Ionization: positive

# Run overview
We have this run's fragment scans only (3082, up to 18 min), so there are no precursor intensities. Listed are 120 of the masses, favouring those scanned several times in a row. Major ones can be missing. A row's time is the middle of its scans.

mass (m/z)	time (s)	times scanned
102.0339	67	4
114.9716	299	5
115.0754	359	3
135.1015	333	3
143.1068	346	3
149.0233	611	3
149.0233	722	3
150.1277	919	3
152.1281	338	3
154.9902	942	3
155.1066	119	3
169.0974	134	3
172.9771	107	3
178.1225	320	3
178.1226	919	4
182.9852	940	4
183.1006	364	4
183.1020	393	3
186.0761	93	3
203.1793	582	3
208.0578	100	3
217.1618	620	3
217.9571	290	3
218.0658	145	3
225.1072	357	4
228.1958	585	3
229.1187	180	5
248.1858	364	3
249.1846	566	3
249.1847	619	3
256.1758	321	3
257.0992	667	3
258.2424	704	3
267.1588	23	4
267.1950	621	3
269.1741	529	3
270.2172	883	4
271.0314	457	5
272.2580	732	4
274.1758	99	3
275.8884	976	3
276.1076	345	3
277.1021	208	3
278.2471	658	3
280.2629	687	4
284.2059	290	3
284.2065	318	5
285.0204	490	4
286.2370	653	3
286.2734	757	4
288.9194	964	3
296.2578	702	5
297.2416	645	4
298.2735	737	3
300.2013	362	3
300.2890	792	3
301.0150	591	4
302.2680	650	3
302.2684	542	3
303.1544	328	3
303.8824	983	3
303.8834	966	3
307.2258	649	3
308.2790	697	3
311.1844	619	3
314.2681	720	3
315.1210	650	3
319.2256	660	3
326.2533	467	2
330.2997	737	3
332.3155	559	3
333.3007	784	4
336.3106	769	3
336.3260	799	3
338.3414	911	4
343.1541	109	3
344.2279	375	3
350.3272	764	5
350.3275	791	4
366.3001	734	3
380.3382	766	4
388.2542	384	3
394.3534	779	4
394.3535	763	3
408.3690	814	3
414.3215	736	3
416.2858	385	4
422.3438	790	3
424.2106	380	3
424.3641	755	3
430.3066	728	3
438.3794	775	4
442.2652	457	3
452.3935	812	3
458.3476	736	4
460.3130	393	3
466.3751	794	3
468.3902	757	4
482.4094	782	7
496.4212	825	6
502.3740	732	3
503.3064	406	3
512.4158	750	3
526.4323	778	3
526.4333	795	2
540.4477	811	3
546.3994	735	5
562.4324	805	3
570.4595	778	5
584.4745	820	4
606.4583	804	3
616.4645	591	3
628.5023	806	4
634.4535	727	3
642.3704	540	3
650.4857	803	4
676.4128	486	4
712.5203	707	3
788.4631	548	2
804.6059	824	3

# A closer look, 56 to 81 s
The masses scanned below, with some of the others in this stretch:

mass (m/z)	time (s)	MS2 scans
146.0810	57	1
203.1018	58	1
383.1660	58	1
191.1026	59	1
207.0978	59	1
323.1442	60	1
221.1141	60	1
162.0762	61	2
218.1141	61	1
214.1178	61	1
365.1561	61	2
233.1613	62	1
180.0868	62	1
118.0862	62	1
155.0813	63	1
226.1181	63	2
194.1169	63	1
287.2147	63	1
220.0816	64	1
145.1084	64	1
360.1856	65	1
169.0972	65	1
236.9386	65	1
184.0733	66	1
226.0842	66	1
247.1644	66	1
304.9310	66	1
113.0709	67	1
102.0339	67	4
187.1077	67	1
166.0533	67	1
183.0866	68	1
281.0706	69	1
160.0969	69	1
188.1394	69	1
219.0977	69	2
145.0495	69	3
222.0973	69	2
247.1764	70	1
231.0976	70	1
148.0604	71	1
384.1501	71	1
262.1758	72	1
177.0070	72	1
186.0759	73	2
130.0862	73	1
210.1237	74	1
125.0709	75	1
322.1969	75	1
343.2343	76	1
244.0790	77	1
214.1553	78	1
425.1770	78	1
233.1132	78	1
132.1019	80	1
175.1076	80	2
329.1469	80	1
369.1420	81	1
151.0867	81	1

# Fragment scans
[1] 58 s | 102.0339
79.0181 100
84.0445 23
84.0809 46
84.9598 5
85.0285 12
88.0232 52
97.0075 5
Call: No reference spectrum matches. No confident formula.

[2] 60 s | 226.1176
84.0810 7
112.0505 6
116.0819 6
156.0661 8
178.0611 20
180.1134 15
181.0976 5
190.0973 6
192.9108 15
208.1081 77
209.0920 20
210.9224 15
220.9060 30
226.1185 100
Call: Best ion formula, uncertain: C10H16N3O3+.
Peaks:
  84.0810 = C5H10N+
  112.0505 = C4H6N3O+
  116.0819 = C4H10N3O+
  156.0661 = C7H10NO3+ loss of C3H6N2
  178.0611 = C8H8N3O2+
  180.1134 = C9H14N3O+ loss of CH2O2
  181.0976 = C9H13N2O2+ loss of CH3NO
  190.0973 = C10H12N3O+ loss of 2 H2O
  208.1081 = C10H14N3O2+ loss of H2O
  209.0920 = C10H13N2O3+ loss of NH3
  226.1185 = C10H16N3O3+ precursor

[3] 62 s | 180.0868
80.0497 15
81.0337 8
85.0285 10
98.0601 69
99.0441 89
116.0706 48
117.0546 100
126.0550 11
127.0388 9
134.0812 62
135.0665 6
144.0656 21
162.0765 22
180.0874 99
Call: Ion formula C6H14NO5+; adduct and structure open.
Peaks:
  80.0497 = C5H6N+
  81.0337 = C5H5O+
  85.0285 = C4H5O2+
  98.0601 = C5H8NO+
  99.0441 = C5H7O2+
  116.0706 = C5H10NO2+ loss of CH2O2 + H2O
  117.0546 = C5H9O3+ loss of CH5NO2
  126.0550 = C6H8NO2+ loss of 3 H2O
  127.0388 = C6H7O3+ loss of 2 H2O + NH3
  134.0812 = C5H12NO3+ loss of CH2O2
  144.0656 = C6H10NO3+ loss of 2 H2O
  162.0765 = C6H12NO4+ loss of H2O
  180.0874 = C6H14NO5+ precursor

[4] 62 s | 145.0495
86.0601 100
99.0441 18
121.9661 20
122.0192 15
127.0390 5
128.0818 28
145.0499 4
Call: Ion formula C6H9O4+; adduct and structure open. Some main peaks are unassigned, so the spectrum may be mixed.

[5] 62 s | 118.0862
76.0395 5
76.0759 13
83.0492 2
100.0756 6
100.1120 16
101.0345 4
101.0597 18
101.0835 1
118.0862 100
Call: Ion formula C5H12NO2+; adduct and structure open.
Peaks:
  76.0395 = C2H6NO2+ loss of C3H6
  76.0759 = C3H10NO+ loss of C2H2O
  83.0492 = C5H7O+ loss of H2O + NH3
  100.0756 = C5H10NO+ loss of H2O
  101.0597 = C5H9O2+ loss of NH3
  118.0862 = C5H12NO2+ precursor

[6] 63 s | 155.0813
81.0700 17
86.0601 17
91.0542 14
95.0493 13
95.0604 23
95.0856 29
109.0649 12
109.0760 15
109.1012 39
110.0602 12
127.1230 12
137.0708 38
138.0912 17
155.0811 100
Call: Ion C7H11N2O2+, likely [M+H]+ of C7H10N2O2; structure open.

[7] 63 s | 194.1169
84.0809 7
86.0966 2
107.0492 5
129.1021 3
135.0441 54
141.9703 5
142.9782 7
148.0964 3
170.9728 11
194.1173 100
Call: Ion formula C11H16NO2+; adduct and structure open.
Peaks:
  84.0809 = C5H10N+
  86.0966 = C5H12N+
  107.0492 = C7H7O+ loss of C4H9NO
  135.0441 = C8H7O2+ loss of C3H9N
  194.1173 = C11H16NO2+ precursor
Ranked candidates for C11H16NO2 [M]+:
  (4-carboxyphenyl)methyl-trimethylazanium, C[N+](C)(C)Cc1ccc(C(=O)O)cc1 (0.15)
  C[N+](C)(C)CC(=O)c1ccc(O)cc1 (in silico) (0.07)
  not listed (0.78)

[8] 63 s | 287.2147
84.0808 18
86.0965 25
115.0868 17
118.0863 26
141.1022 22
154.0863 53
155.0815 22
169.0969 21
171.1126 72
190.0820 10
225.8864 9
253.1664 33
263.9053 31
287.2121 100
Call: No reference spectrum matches. No confident formula. By mass alone: 115.0868 C5H11N2O+, 86.0965 C5H12N+, 84.0808 C5H10N+.

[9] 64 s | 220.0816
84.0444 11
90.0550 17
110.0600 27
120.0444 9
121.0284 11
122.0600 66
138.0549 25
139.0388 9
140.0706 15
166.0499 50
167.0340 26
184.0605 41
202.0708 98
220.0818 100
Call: Ion C8H14NO6+, likely [M+H]+ of C8H13NO6; structure open.
Peaks:
  84.0444 = C4H6NO+
  90.0550 = C3H8NO2+
  110.0600 = C6H8NO+
  120.0444 = C7H6NO+
  121.0284 = C7H5O2+
  122.0600 = C7H8NO+
  138.0549 = C7H8NO2+
  139.0388 = C7H7O3+
  140.0706 = C7H10NO2+ loss of CH4O4
  166.0499 = C8H8NO3+ loss of 3 H2O
  167.0340 = C8H7O4+ loss of 2 H2O + NH3
  184.0605 = C8H10NO4+ loss of 2 H2O
  202.0708 = C8H12NO5+ loss of H2O
  220.0818 = C8H14NO6+ precursor

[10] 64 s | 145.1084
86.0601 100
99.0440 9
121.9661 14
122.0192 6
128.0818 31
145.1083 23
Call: Ion C5H13N4O+, likely [M+H]+ of C5H12N4O; structure open.
Peaks:
  86.0601 = C4H8NO+ loss of CH5N3
  128.0818 = C5H10N3O+ loss of NH3
  145.1083 = C5H13N4O+ precursor
Ranked candidates for C5H12N4O [M+H]+:
  4-guanidinobutanamide, NC(=O)CCCN=C(N)N (0.46)
  4-(hydrazinylmethylideneamino)butanamide, NN=CNCCCC(N)=O (0.06)
  N-[3-(diaminomethylideneamino)propyl]formamide, NC(N)=NCCCNC=O (0.04)
  not listed (0.44)

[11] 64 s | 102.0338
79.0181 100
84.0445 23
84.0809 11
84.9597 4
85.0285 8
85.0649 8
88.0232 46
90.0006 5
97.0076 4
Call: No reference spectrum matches. No confident formula.

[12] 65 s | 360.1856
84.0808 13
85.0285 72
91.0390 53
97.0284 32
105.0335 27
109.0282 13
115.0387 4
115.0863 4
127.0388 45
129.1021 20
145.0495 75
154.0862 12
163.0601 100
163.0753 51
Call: Ion C13H30NO10+, likely [M+NH4]+ of C13H26O10; structure open. This scan alone may not settle the call.
Peaks:
  85.0285 = C4H5O2+
  91.0390 = C3H7O3+
  97.0284 = C5H5O2+
  105.0335 = C7H5O+
  109.0282 = C6H5O2+
  115.0387 = C5H7O3+
  127.0388 = C6H7O3+
  145.0495 = C6H9O4+
  154.0862 = C8H12NO2+
  163.0601 = C6H11O5+
  163.0753 = C10H11O2+

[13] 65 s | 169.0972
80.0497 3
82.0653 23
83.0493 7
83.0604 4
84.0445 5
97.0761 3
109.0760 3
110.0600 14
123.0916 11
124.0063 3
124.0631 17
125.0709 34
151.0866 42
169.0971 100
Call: Ion formula C8H13N2O2+; adduct and structure open.
Peaks:
  80.0497 = C5H6N+ loss of C3H7NO2
  82.0653 = C5H8N+ loss of C3H5NO2
  83.0493 = C5H7O+ loss of C3H6N2O
  83.0604 = C4H7N2+ loss of C4H6O2
  84.0445 = C4H6NO+ loss of C4H7NO
  97.0761 = C5H9N2+ loss of C3H4O2
  109.0760 = C6H9N2+ loss of C2H4O2
  110.0600 = C6H8NO+ loss of C2H5NO
  123.0916 = C7H11N2+ loss of CH2O2
  124.0631 = C6H8N2O+•
  125.0709 = C6H9N2O+ loss of C2H4O
  151.0866 = C8H11N2O+ loss of H2O
  169.0971 = C8H13N2O2+ precursor

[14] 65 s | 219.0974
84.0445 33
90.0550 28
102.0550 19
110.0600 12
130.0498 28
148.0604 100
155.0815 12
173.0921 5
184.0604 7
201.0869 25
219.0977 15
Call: [M+H]+ of C8H14N2O5; probably Alanine glutamate, CC(N)C(=O)NC(CCC(=O)O)C(=O)O or a near isomer. Class: Carboxylic acids and derivatives.
Peaks:
  84.0445 = C4H6NO+
  90.0550 = C3H8NO2+
  102.0550 = C4H8NO2+
  110.0600 = C6H8NO+
  130.0498 = C5H8NO3+ loss of C3H7NO2
  148.0604 = C5H10NO4+ loss of C3H5NO
  155.0815 = C7H11N2O2+ loss of CH2O2 + H2O
  173.0921 = C7H13N2O3+ loss of CH2O2
  184.0604 = C8H10NO4+ loss of H2O + NH3
  201.0869 = C8H13N2O4+ loss of H2O
  219.0977 = C8H15N2O5+ precursor

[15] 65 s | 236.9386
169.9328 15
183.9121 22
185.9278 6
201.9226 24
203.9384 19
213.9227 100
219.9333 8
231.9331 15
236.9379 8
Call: Likely inorganic or metal-containing ion.

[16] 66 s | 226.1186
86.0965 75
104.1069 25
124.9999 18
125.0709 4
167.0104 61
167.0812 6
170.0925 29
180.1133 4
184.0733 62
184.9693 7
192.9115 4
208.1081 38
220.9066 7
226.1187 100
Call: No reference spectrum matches. No confident formula. Mass differences fit H2O to 208.1081. By mass alone: 104.1069 C5H14NO+, 86.0965 C5H12N+.

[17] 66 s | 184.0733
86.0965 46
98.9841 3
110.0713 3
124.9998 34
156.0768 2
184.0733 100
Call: Ion formula C5H15NO4P+; adduct and structure open. Possibly formed in the source.
Peaks:
  86.0965 = C5H12N+ loss of H3PO4
  98.9841 = H4O4P+ loss of C5H11N
  124.9998 = C2H6O4P+ loss of C3H9N
  184.0733 = C5H15NO4P+ precursor

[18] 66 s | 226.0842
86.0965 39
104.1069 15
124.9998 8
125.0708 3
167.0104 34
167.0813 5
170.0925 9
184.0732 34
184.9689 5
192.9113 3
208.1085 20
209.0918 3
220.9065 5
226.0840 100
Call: Ion formula C7H17NO5P+; adduct and structure open.
Peaks:
  86.0965 = C5H12N+
  104.1069 = C5H14NO+
  124.9998 = C2H6O4P+
  167.0104 = C4H8O5P+ loss of C3H9N
  184.0732 = C5H15NO4P+ loss of C2H2O
  226.0840 = C7H17NO5P+ precursor
Ranked candidates for C7H17NO5P [M]+:
  2-[acetyloxy(hydroxy)phosphoryl]oxyethyl-trimethylazanium, CC(=O)OP(=O)(O)OCC[N+](C)(C)C (0.10)
  2-[hydroxy(2-oxoethoxy)phosphoryl]oxyethyl-trimethylazanium, C[N+](C)(C)CCOP(=O)(O)OCC=O (0.07)
  not listed (0.83)

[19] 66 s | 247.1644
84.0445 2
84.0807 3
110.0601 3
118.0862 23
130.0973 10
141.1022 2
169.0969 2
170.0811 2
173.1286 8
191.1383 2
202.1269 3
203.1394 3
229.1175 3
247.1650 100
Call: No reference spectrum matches. No confident formula. By mass alone: 118.0862 C5H12NO2+, 84.0807 C5H10N+, 84.0445 C4H6NO+.

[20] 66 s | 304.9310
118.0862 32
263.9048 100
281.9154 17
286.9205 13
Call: Likely inorganic or metal-containing ion.

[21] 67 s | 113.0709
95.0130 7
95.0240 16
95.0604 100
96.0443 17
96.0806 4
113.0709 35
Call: Ion C5H9N2O+, likely [M+H]+ of C5H8N2O; structure open.
Peaks:
  95.0604 = C5H7N2+ loss of H2O
  96.0443 = C5H6NO+ loss of NH3
  113.0709 = C5H9N2O+ precursor

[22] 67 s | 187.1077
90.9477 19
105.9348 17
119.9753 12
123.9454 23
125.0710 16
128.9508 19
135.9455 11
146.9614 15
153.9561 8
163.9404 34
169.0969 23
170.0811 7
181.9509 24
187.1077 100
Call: Ion formula C8H15N2O3+; adduct and structure open. This ion alone may not settle the call. Some main peaks are unassigned, so the spectrum may be mixed.

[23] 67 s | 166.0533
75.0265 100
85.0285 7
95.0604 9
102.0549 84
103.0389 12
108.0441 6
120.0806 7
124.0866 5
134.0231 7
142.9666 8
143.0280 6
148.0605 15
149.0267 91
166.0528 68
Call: Likely Methionine sulfoxide, C[S+]([O-])CCC(N)C(=O)O (C5H11NO3S, [M+H]+). Class: Carboxylic acids and derivatives.
Peaks:
  75.0265 = C3H7S+ loss of C2H5NO3
  85.0285 = C4H5O2+
  102.0549 = C4H8NO2+ (*CCC(N)C(=O)O)
  103.0389 = C4H7O3+ loss of CH5NS
  149.0267 = C5H9O3S+ loss of NH3
  166.0528 = C5H12NO3S+ precursor
Ranked candidates for C5H11NO3S [M+H]+:
  Methionine sulfoxide, C[S+]([O-])CCC(N)C(=O)O (0.85)
  not listed (0.15)

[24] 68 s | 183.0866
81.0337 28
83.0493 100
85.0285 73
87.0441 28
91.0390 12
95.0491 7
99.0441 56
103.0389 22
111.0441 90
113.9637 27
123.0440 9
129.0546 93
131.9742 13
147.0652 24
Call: [M+H]+ of C6H14O6; probably Mannitol, OCC(O)C(O)C(O)C(O)CO or a near isomer.
Peaks:
  81.0337 = C5H5O+
  83.0493 = C5H7O+
  85.0285 = C4H5O2+
  87.0441 = C4H7O2+
  91.0390 = C3H7O3+ loss of C3H8O3
  99.0441 = C5H7O2+
  103.0389 = C4H7O3+
  111.0441 = C6H7O2+
  129.0546 = C6H9O3+ loss of 3 H2O
  147.0652 = C6H11O4+ loss of 2 H2O

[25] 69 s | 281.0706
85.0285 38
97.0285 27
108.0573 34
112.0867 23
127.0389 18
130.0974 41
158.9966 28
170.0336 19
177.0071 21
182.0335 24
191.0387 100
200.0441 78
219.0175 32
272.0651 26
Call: Likely calcium adduct ion: CaC12H17O5+.

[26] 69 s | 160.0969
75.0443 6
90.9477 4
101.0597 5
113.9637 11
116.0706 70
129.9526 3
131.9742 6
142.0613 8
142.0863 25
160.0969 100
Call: Ion C7H14NO3+, likely [M+H]+ of C7H13NO3; structure open.
Peaks:
  75.0443 = C3H7O2+ loss of C4H7NO
  101.0597 = C5H9O2+ loss of C2H5NO
  116.0706 = C5H10NO2+ loss of C2H4O
  142.0863 = C7H12NO2+ loss of H2O
  160.0969 = C7H14NO3+ precursor
Ranked candidates:
  8-azabicyclo[3.2.1]octane-1,2,7-triol, OC1CCC2CC(O)C1(O)N2 as [M+H]+ (0.14)
  N-methyldeoxynojirimycin, CN1CC(O)C(O)C(O)C1CO as [M+H-H2O]+ (0.05)
  not listed (0.81)

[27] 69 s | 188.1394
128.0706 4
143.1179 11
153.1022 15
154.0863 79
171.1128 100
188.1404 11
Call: Ion C8H18N3O2+, likely [M+H]+ of C8H17N3O2; structure open.
Peaks:
  128.0706 = C6H10NO2+ loss of C2H8N2
  143.1179 = C7H15N2O+ loss of CH3NO
  153.1022 = C8H13N2O+ loss of H2O + NH3
  171.1128 = C8H15N2O2+ loss of NH3
  188.1404 = C8H18N3O2+ precursor

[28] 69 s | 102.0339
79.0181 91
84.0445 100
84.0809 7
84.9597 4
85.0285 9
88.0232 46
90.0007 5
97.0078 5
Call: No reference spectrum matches. No confident formula.

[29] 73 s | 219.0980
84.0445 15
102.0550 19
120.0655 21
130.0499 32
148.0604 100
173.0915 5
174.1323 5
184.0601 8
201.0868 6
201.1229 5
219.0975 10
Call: [M+H]+ of C8H14N2O5; probably Alanine glutamate, CC(N)C(=O)NC(CCC(=O)O)C(=O)O or a near isomer.
Peaks:
  84.0445 = C4H6NO+
  102.0550 = C4H8NO2+
  120.0655 = C4H10NO3+ loss of C4H5NO2
  130.0499 = C5H8NO3+ loss of C3H7NO2
  148.0604 = C5H10NO4+ loss of C3H5NO
  173.0915 = C7H13N2O3+ loss of CH2O2
  184.0601 = C8H10NO4+ loss of H2O + NH3
  201.0868 = C8H13N2O4+ loss of H2O
  219.0975 = C8H15N2O5+ precursor

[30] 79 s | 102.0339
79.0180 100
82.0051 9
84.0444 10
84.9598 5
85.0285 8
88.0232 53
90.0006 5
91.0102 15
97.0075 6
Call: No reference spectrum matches. No confident formula.

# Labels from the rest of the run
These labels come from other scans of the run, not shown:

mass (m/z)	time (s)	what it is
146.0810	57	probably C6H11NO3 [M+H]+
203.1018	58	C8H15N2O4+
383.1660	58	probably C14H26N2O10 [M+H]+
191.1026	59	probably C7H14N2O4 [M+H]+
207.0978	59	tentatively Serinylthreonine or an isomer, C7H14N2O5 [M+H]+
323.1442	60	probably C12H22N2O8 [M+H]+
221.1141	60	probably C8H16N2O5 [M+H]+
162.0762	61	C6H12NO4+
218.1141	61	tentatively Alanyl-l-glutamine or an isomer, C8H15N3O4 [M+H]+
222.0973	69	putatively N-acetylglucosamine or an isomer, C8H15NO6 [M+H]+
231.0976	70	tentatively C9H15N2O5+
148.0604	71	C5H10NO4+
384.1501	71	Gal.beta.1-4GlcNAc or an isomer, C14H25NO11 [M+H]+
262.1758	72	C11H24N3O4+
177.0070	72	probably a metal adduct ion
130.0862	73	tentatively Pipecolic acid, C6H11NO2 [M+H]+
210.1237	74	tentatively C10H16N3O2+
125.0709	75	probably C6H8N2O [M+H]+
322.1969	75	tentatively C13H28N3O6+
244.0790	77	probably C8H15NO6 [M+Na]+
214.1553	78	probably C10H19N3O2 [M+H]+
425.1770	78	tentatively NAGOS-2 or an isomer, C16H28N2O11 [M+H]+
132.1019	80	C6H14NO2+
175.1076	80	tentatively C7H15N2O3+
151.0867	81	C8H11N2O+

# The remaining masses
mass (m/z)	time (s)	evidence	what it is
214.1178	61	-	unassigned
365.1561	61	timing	probably [M+H-H2O]+ of the molecule that gives 383.1660 (C14H26N2O10)
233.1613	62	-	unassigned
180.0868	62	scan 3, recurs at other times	C6H14NO5+ (perhaps background, or a peak's tail)
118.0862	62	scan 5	C5H12NO2+
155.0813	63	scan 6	probably C7H10N2O2 [M+H]+
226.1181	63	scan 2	tentatively C10H16N3O3+
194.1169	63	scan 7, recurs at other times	C11H16NO2+ (perhaps background, or a peak's tail)
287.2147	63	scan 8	unassigned
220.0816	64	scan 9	probably C8H13NO6 [M+H]+
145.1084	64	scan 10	probably C5H12N4O [M+H]+
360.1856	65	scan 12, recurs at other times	probably C13H26O10 [M+NH4]+ (perhaps background, or a peak's tail)
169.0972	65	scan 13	C8H13N2O2+
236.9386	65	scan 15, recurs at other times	probably an inorganic or metal-containing ion (perhaps background, or a peak's tail)
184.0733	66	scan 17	C5H15NO4P+
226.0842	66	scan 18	C7H17NO5P+
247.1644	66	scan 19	unassigned
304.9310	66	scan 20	probably an inorganic or metal-containing ion
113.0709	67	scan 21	probably C5H8N2O [M+H]+
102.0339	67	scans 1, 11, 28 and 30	unassigned
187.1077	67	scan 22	probably C8H15N2O3+ (the spectrum may be mixed)
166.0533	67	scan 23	likely Methionine sulfoxide, C5H11NO3S [M+H]+
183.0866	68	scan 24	likely Mannitol or an isomer, C6H14O6 [M+H]+
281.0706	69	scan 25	probably a calcium adduct ion
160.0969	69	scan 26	probably C7H13NO3 [M+H]+
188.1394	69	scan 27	probably C8H17N3O2 [M+H]+
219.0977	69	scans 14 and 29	likely Alanine glutamate or an isomer, C8H14N2O5 [M+H]+
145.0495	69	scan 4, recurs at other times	probably C6H9O4+ (the spectrum may be mixed) (perhaps background, or a peak's tail)
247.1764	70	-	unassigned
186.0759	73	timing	probably [M+H-2H2O]+ of the molecule that gives 222.0973 (putatively N-acetylglucosamine or an isomer)
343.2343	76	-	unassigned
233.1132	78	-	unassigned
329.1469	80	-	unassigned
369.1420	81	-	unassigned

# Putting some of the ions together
- At 58 s, 2 masses probably come from one molecule, C14H26N2O10: 383.1660 [M+H]+ and 365.1561 [M+H-H2O]+.
- At 69 s, 2 masses probably come from one molecule, putatively N-acetylglucosamine or an isomer (C8H15NO6): 222.0973 [M+H]+ and 186.0759 [M+H-2H2O]+.